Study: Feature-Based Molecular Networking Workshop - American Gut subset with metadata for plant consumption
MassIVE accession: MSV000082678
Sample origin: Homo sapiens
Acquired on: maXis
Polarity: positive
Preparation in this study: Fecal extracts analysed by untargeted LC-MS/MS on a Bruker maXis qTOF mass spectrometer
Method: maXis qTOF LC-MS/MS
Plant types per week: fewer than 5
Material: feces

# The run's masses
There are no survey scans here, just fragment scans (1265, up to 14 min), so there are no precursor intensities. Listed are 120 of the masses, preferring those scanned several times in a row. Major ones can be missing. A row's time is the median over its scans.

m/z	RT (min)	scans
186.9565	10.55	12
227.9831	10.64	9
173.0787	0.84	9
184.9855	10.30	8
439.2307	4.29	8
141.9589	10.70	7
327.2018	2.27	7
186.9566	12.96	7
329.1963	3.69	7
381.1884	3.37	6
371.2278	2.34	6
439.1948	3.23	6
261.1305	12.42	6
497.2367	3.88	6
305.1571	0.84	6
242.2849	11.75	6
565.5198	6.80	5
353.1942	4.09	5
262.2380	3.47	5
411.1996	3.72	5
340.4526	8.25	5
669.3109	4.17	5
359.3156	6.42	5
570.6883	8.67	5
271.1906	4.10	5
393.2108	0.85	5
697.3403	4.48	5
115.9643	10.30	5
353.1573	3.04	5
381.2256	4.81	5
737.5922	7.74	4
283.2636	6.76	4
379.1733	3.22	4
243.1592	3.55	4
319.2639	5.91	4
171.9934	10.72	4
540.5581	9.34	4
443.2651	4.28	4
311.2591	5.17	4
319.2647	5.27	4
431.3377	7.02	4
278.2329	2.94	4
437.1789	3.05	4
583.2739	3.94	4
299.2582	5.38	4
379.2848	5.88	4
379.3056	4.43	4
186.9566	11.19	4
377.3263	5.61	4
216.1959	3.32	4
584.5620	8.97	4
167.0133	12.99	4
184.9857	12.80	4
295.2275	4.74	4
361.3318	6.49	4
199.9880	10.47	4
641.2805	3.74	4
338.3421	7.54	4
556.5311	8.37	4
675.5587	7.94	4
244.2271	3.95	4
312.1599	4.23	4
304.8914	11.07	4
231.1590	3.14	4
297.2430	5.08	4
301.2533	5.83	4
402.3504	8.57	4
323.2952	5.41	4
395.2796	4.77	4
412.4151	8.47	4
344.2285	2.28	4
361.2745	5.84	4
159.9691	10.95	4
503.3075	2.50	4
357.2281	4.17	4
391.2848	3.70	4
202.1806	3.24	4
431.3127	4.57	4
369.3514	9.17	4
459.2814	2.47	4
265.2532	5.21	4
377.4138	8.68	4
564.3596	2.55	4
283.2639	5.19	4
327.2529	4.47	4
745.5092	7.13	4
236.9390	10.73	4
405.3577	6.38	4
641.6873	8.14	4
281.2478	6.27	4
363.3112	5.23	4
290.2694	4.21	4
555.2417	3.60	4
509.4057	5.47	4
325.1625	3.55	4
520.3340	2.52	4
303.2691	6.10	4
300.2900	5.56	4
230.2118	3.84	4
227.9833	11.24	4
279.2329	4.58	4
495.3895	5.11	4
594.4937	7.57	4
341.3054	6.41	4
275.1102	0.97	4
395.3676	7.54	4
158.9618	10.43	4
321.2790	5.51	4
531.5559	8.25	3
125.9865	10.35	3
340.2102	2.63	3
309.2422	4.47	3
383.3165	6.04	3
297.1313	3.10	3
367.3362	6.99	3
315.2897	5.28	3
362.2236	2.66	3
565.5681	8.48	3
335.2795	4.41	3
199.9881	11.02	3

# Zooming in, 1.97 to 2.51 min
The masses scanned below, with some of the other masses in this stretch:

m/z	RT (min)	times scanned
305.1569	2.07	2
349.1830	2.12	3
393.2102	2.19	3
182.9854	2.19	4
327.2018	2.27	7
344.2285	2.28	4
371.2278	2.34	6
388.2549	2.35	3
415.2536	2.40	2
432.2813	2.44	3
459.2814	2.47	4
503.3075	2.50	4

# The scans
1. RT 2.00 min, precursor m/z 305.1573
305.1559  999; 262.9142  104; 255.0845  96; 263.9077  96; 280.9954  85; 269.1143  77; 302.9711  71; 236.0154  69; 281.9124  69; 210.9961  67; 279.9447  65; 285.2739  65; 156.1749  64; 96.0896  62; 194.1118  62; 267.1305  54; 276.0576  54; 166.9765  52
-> Best ion formula, uncertain: C12H26NaO7+. This ion alone may not settle the call.

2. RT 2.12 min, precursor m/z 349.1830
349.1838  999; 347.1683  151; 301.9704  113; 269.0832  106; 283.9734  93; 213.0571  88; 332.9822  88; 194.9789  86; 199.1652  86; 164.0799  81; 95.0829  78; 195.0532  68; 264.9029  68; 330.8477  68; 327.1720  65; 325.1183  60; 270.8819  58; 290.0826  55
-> Best ion formula, uncertain: C14H30NaO8+. This ion alone may not settle the call.

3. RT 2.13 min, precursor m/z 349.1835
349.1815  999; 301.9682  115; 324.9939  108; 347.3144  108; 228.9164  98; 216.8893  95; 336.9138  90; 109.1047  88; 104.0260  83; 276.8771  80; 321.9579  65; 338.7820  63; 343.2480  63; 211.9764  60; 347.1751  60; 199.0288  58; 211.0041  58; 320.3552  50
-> Best ion formula, uncertain: C14H30NaO8+. This ion alone may not settle the call.

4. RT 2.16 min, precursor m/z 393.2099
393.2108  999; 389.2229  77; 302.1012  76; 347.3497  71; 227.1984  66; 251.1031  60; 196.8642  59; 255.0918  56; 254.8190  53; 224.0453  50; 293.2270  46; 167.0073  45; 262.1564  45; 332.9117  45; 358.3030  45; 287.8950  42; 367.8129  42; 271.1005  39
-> Best ion formula, uncertain: C16H34NaO9+. This ion alone may not settle the call.

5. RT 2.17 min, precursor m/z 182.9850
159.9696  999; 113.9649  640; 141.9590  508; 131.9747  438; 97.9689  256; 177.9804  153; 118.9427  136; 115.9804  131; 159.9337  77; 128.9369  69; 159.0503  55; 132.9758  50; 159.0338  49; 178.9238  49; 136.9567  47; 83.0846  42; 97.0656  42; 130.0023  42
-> Likely inorganic or metal-containing ion.

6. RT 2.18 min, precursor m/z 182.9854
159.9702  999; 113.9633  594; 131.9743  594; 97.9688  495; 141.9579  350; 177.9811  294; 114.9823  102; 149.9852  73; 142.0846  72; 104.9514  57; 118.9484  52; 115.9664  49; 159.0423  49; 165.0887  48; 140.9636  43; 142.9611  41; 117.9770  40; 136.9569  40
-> Likely inorganic or metal-containing ion.

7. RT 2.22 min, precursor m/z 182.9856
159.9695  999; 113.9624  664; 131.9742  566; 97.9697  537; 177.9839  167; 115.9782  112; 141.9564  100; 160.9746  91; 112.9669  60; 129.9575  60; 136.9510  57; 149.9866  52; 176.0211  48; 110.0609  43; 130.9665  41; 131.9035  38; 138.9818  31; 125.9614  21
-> Likely inorganic or metal-containing ion.

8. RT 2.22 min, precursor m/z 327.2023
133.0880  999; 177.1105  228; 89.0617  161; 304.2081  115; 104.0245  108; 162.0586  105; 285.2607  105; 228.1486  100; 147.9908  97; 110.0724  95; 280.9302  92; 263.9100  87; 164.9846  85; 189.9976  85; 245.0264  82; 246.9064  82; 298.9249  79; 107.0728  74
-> Best ion formula, uncertain: C14H31O8+. Some main peaks are unassigned, so the spectrum may be mixed.

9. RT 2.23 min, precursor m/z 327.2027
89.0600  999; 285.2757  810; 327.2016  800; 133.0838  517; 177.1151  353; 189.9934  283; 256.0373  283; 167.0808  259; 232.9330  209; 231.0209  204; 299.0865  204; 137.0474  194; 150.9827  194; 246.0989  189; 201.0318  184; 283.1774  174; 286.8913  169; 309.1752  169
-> [M+H]+ of C14H30O8; probably heptaethylene glycol, OCCOCCOCCOCCOCCOCCOCCO or a near isomer. Some main peaks are unassigned, so the spectrum may be mixed.

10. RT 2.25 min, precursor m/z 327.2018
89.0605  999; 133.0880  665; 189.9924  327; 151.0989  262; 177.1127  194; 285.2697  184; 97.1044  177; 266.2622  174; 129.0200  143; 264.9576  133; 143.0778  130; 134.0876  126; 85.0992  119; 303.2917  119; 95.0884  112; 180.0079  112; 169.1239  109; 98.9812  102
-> [M+H]+ of C14H30O8; probably heptaethylene glycol, OCCOCCOCCOCCOCCOCCOCCO or a near isomer. Some main peaks are unassigned, so the spectrum may be mixed.

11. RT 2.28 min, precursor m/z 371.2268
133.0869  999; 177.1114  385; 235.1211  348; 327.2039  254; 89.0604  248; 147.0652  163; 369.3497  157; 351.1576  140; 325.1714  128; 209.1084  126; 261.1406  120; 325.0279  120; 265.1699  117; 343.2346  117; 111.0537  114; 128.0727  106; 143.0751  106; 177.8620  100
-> Composition C16H35O9+; not identified further.
Fragment ions:
327.2039 C14H31O8+ (C2H4O lost)
177.1114 C8H17O4+
147.0652 C6H11O4+
133.0869 C6H13O3+
89.0604 C4H9O2+

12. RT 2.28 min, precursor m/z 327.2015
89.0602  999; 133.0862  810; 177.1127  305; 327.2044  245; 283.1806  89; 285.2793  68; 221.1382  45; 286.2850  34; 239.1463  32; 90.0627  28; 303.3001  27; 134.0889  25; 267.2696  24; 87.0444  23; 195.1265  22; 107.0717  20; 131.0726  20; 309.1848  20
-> [M+H]+ of C14H30O8: heptaethylene glycol, OCCOCCOCCOCCOCCOCCOCCO, or an isomer much like it.
Structure candidates for C14H30O8 [M+H]+, most likely first:
heptaethylene glycol, OCCOCCOCCOCCOCCOCCOCCO (48%)
other (52%)
Fragment ions:
327.2044 C14H31O8+ precursor
221.1382 C10H21O5+
177.1127 C8H17O4+
133.0862 C6H13O3+
89.0602 C4H9O2+

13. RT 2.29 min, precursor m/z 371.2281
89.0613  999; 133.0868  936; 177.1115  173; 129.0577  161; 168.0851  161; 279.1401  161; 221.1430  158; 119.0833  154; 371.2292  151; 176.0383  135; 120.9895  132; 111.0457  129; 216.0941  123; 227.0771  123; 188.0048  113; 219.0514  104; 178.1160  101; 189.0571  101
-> Best ion formula, uncertain: C16H35O9+. Some main peaks are unassigned, so the spectrum may be mixed.

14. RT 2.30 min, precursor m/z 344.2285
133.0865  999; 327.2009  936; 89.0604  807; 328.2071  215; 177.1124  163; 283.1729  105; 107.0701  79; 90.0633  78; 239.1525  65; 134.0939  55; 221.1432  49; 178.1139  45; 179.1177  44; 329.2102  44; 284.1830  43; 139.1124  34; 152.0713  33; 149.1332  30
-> Elutes with scan 9, and together they fit one molecule, C14H30O8, as [M+H]+ there and [M+NH4]+ here. heptaethylene glycol, OCCOCCOCCOCCOCCOCCOCCO; C14H30O8, [M+NH4]+. No standard was run. Likely class: Organooxygen compounds.
Structure candidates for C14H30O8 [M+NH4]+, most likely first:
heptaethylene glycol, OCCOCCOCCOCCOCCOCCOCCO (93%)
other (7%)
Fragment ions:
327.2009 C14H31O8+ (NH3 lost)
177.1124 C8H17O4+ (piece *CCOCCOCCOCCO)
133.0865 C6H13O3+ (piece *CCOCCOCCO)
107.0701 C4H11O3+ (piece *OCCOCCO)
89.0604 C4H9O2+ (piece *CCOCCO)

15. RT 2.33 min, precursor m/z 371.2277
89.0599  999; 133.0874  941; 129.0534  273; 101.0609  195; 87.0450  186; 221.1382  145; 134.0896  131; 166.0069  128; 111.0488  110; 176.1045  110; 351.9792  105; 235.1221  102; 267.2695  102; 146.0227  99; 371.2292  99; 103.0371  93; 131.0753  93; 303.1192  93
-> Best ion formula, uncertain: C16H35O9+.
Fragment ions:
371.2292 C16H35O9+ precursor
221.1382 C10H21O5+
133.0874 C6H13O3+
101.0609 C5H9O2+
89.0599 C4H9O2+
87.0450 C4H7O2+

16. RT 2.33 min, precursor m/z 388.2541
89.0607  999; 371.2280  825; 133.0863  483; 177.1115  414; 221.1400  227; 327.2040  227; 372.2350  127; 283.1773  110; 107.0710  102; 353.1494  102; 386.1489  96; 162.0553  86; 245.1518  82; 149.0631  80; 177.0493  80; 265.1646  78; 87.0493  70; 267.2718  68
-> Likely Octaethylene glycol, OCCOCCOCCOCCOCCOCCOCCOCCO (C16H34O9, [M+NH4]+).
Structure candidates for C16H34O9 [M+NH4]+, most likely first:
Octaethylene glycol, OCCOCCOCCOCCOCCOCCOCCOCCO (87%)
other (13%)
Fragment ions:
371.2280 C16H35O9+ (NH3 lost)
327.2040 C14H31O8+ (piece *OCCOCCOCCOCCOCCOCCOCCO)
283.1773 C12H27O7+ (piece *OCCOCCOCCOCCOCCOCCO)
177.1115 C8H17O4+ (piece *CCOCCOCCOCCO)
162.0553 C9H8NO2+
133.0863 C6H13O3+ (piece *CCOCCOCCO)
107.0710 C4H11O3+ (piece *OCCOCCO)
89.0607 C4H9O2+ (piece *CCOCCO)

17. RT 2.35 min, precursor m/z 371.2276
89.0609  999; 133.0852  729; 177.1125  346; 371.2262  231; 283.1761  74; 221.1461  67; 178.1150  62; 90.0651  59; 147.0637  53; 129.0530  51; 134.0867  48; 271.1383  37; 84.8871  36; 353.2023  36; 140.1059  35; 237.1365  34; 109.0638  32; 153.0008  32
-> Comes out with scan 16, and together they fit one molecule, C16H34O9, as [M+NH4]+ there and [M+H]+ here. The ion is then C16H35O9+.
Fragment ions:
371.2262 C16H35O9+ precursor
283.1761 C12H27O7+ (C4H8O2 lost)
177.1125 C8H17O4+
133.0852 C6H13O3+
89.0609 C4H9O2+

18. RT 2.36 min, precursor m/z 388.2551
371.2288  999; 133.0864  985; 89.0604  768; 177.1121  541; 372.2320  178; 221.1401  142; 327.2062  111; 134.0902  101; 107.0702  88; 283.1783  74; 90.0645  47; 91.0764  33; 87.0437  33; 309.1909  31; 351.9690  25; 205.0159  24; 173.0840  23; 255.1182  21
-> Likely Octaethylene glycol, OCCOCCOCCOCCOCCOCCOCCOCCO (C16H34O9, [M+NH4]+). Likely class: Organooxygen compounds.
Structure candidates for C16H34O9 [M+NH4]+, most likely first:
Octaethylene glycol, OCCOCCOCCOCCOCCOCCOCCOCCO (89%)
other (11%)
Fragment ions:
371.2288 C16H35O9+ (NH3 lost)
177.1121 C8H17O4+ (piece *CCOCCOCCOCCO)
133.0864 C6H13O3+ (piece *CCOCCOCCO)
107.0702 C4H11O3+ (piece *OCCOCCO)
89.0604 C4H9O2+ (piece *CCOCCO)

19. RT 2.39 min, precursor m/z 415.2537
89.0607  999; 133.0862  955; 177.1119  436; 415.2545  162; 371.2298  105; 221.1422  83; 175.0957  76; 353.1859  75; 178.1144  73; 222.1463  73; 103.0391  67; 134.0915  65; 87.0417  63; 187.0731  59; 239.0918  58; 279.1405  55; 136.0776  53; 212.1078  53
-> [M+H]+ of C18H38O10; best candidate, uncertain: Nonaethylene glycol, OCCOCCOCCOCCOCCOCCOCCOCCOCCO. Likely class: Organooxygen compounds.
Structure candidates for C18H38O10 [M+H]+, most likely first:
Nonaethylene glycol, OCCOCCOCCOCCOCCOCCOCCOCCOCCO (54%)
other (46%)
Fragment ions:
415.2545 C18H39O10+ precursor
371.2298 C16H35O9+ (C2H4O lost)
177.1119 C8H17O4+
175.0957 C8H15O4+
133.0862 C6H13O3+
103.0391 C4H7O3+
89.0607 C4H9O2+

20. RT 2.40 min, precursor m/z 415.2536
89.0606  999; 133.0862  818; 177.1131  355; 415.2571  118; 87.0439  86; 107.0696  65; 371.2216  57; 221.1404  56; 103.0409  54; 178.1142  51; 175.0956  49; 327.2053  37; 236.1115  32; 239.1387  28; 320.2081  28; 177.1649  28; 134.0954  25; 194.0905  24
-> Formula C18H38O10, ion [M+H]+. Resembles Nonaethylene glycol (OCCOCCOCCOCCOCCOCCOCCOCCOCCO) but not peak for peak; possibly an isomer.
Fragment ions:
415.2571 C18H39O10+ precursor
221.1404 C10H21O5+
177.1131 C8H17O4+
133.0862 C6H13O3+
107.0696 C4H11O3+
89.0606 C4H9O2+
87.0439 C4H7O2+

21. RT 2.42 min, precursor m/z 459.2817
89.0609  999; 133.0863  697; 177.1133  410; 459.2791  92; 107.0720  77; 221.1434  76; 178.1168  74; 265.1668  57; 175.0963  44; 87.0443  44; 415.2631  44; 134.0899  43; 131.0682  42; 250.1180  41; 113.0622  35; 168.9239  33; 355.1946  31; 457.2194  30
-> [M+H]+ of C20H42O11; best candidate, uncertain: decaethylene glycol, OCCOCCOCCOCCOCCOCCOCCOCCOCCOCCO. Likely class: Organooxygen compounds.
Structure candidates for C20H42O11 [M+H]+, most likely first:
decaethylene glycol, OCCOCCOCCOCCOCCOCCOCCOCCOCCOCCO (50%)
other (50%)
Fragment ions:
459.2791 C20H43O11+ precursor
265.1668 C12H25O6+
177.1133 C8H17O4+
175.0963 C8H15O4+
133.0863 C6H13O3+
89.0609 C4H9O2+
87.0443 C4H7O2+

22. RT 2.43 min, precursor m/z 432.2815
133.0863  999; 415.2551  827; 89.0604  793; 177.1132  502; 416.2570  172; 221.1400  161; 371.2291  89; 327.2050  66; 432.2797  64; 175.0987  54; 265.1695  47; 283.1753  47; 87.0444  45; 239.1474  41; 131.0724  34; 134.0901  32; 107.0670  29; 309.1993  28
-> Comes out with scan 19, and together they fit one molecule, C18H38O10, as [M+H]+ there and [M+NH4]+ here. [M+NH4]+ of C18H38O10; best candidate, uncertain: Nonaethylene glycol, OCCOCCOCCOCCOCCOCCOCCOCCOCCO. Likely class: Organooxygen compounds.
Structure candidates for C18H38O10 [M+NH4]+, most likely first:
Nonaethylene glycol, OCCOCCOCCOCCOCCOCCOCCOCCOCCO (57%)
other (43%)
Fragment ions:
432.2797 C18H42NO10+ precursor
415.2551 C18H39O10+ (NH3 lost)
371.2291 C16H35O9+ (C2H7NO lost)
283.1753 C12H27O7+
221.1400 C10H21O5+
177.1132 C8H17O4+
133.0863 C6H13O3+
89.0604 C4H9O2+
87.0444 C4H7O2+

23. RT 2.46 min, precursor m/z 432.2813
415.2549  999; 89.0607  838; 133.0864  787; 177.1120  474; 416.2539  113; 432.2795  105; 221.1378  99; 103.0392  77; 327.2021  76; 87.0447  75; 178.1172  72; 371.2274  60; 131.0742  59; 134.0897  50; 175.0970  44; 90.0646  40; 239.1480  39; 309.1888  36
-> Elutes with scan 19, and together they fit one molecule, C18H38O10, as [M+H]+ there and [M+NH4]+ here. [M+NH4]+ of C18H38O10; best candidate, uncertain: Nonaethylene glycol, OCCOCCOCCOCCOCCOCCOCCOCCOCCO. Likely class: Organooxygen compounds.
Structure candidates for C18H38O10 [M+NH4]+, most likely first:
Nonaethylene glycol, OCCOCCOCCOCCOCCOCCOCCOCCOCCO (57%)
other (43%)
Fragment ions:
432.2795 C18H42NO10+ precursor
415.2549 C18H39O10+ (NH3 lost)
371.2274 C16H35O9+ (C2H7NO lost)
327.2021 C14H31O8+
221.1378 C10H21O5+
177.1120 C8H17O4+
175.0970 C8H15O4+
133.0864 C6H13O3+
103.0392 C4H7O3+
89.0607 C4H9O2+
87.0447 C4H7O2+

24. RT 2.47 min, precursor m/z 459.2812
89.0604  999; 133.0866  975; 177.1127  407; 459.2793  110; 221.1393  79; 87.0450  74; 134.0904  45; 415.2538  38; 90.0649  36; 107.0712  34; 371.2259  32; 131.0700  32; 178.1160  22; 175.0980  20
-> Level 3: C20H42O11 | [M+H]+ | decaethylene glycol or isomer | OCCOCCOCCOCCOCCOCCOCCOCCOCCOCCO.
Fragment ions:
459.2793 C20H43O11+ precursor
415.2538 C18H39O10+ (C2H4O lost)
371.2259 C16H35O9+ (C4H8O2 lost)
221.1393 C10H21O5+
177.1127 C8H17O4+
175.0980 C8H15O4+
133.0866 C6H13O3+
131.0700 C6H11O3+
107.0712 C4H11O3+
89.0604 C4H9O2+
87.0450 C4H7O2+

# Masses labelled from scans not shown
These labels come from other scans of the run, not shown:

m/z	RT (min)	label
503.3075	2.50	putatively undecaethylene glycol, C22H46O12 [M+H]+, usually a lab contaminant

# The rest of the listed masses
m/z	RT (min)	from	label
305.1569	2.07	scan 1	tentatively C12H26NaO7+
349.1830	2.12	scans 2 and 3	tentatively C14H30NaO8+
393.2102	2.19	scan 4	tentatively C16H34NaO9+
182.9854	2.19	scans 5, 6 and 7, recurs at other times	probably an inorganic or metal-containing ion (perhaps background, or a peak's tail)
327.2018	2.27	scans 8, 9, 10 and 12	likely heptaethylene glycol or an isomer, C14H30O8 [M+H]+ (the spectrum may be mixed), usually a lab contaminant
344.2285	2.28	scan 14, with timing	probably [M+NH4]+ of the molecule that gives 327.2018 (likely heptaethylene glycol or an isomer), usually a lab contaminant
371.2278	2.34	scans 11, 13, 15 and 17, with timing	probably [M+H]+ of the molecule that gives 388.2549 (likely Octaethylene glycol), usually a lab contaminant
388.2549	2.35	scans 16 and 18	likely Octaethylene glycol, C16H34O9 [M+NH4]+, usually a lab contaminant
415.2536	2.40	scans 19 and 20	tentatively Nonaethylene glycol, C18H38O10 [M+H]+, usually a lab contaminant
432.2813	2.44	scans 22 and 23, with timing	probably [M+NH4]+ of the molecule that gives 415.2536 (tentatively Nonaethylene glycol), usually a lab contaminant
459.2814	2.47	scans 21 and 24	tentatively decaethylene glycol, C20H42O11 [M+H]+, usually a lab contaminant

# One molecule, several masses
- At 2.27 min, 2 masses probably come from one molecule, likely heptaethylene glycol or an isomer (C14H30O8), usually a lab contaminant: 327.2018 [M+H]+ and 344.2285 [M+NH4]+.
- At 2.35 min, 2 masses probably come from one molecule, likely Octaethylene glycol (C16H34O9), usually a lab contaminant: 388.2549 [M+NH4]+ and 371.2278 [M+H]+.
- At 2.40 min, 2 masses probably come from one molecule, tentatively Nonaethylene glycol (C18H38O10), usually a lab contaminant: 415.2536 [M+H]+ and 432.2813 [M+NH4]+.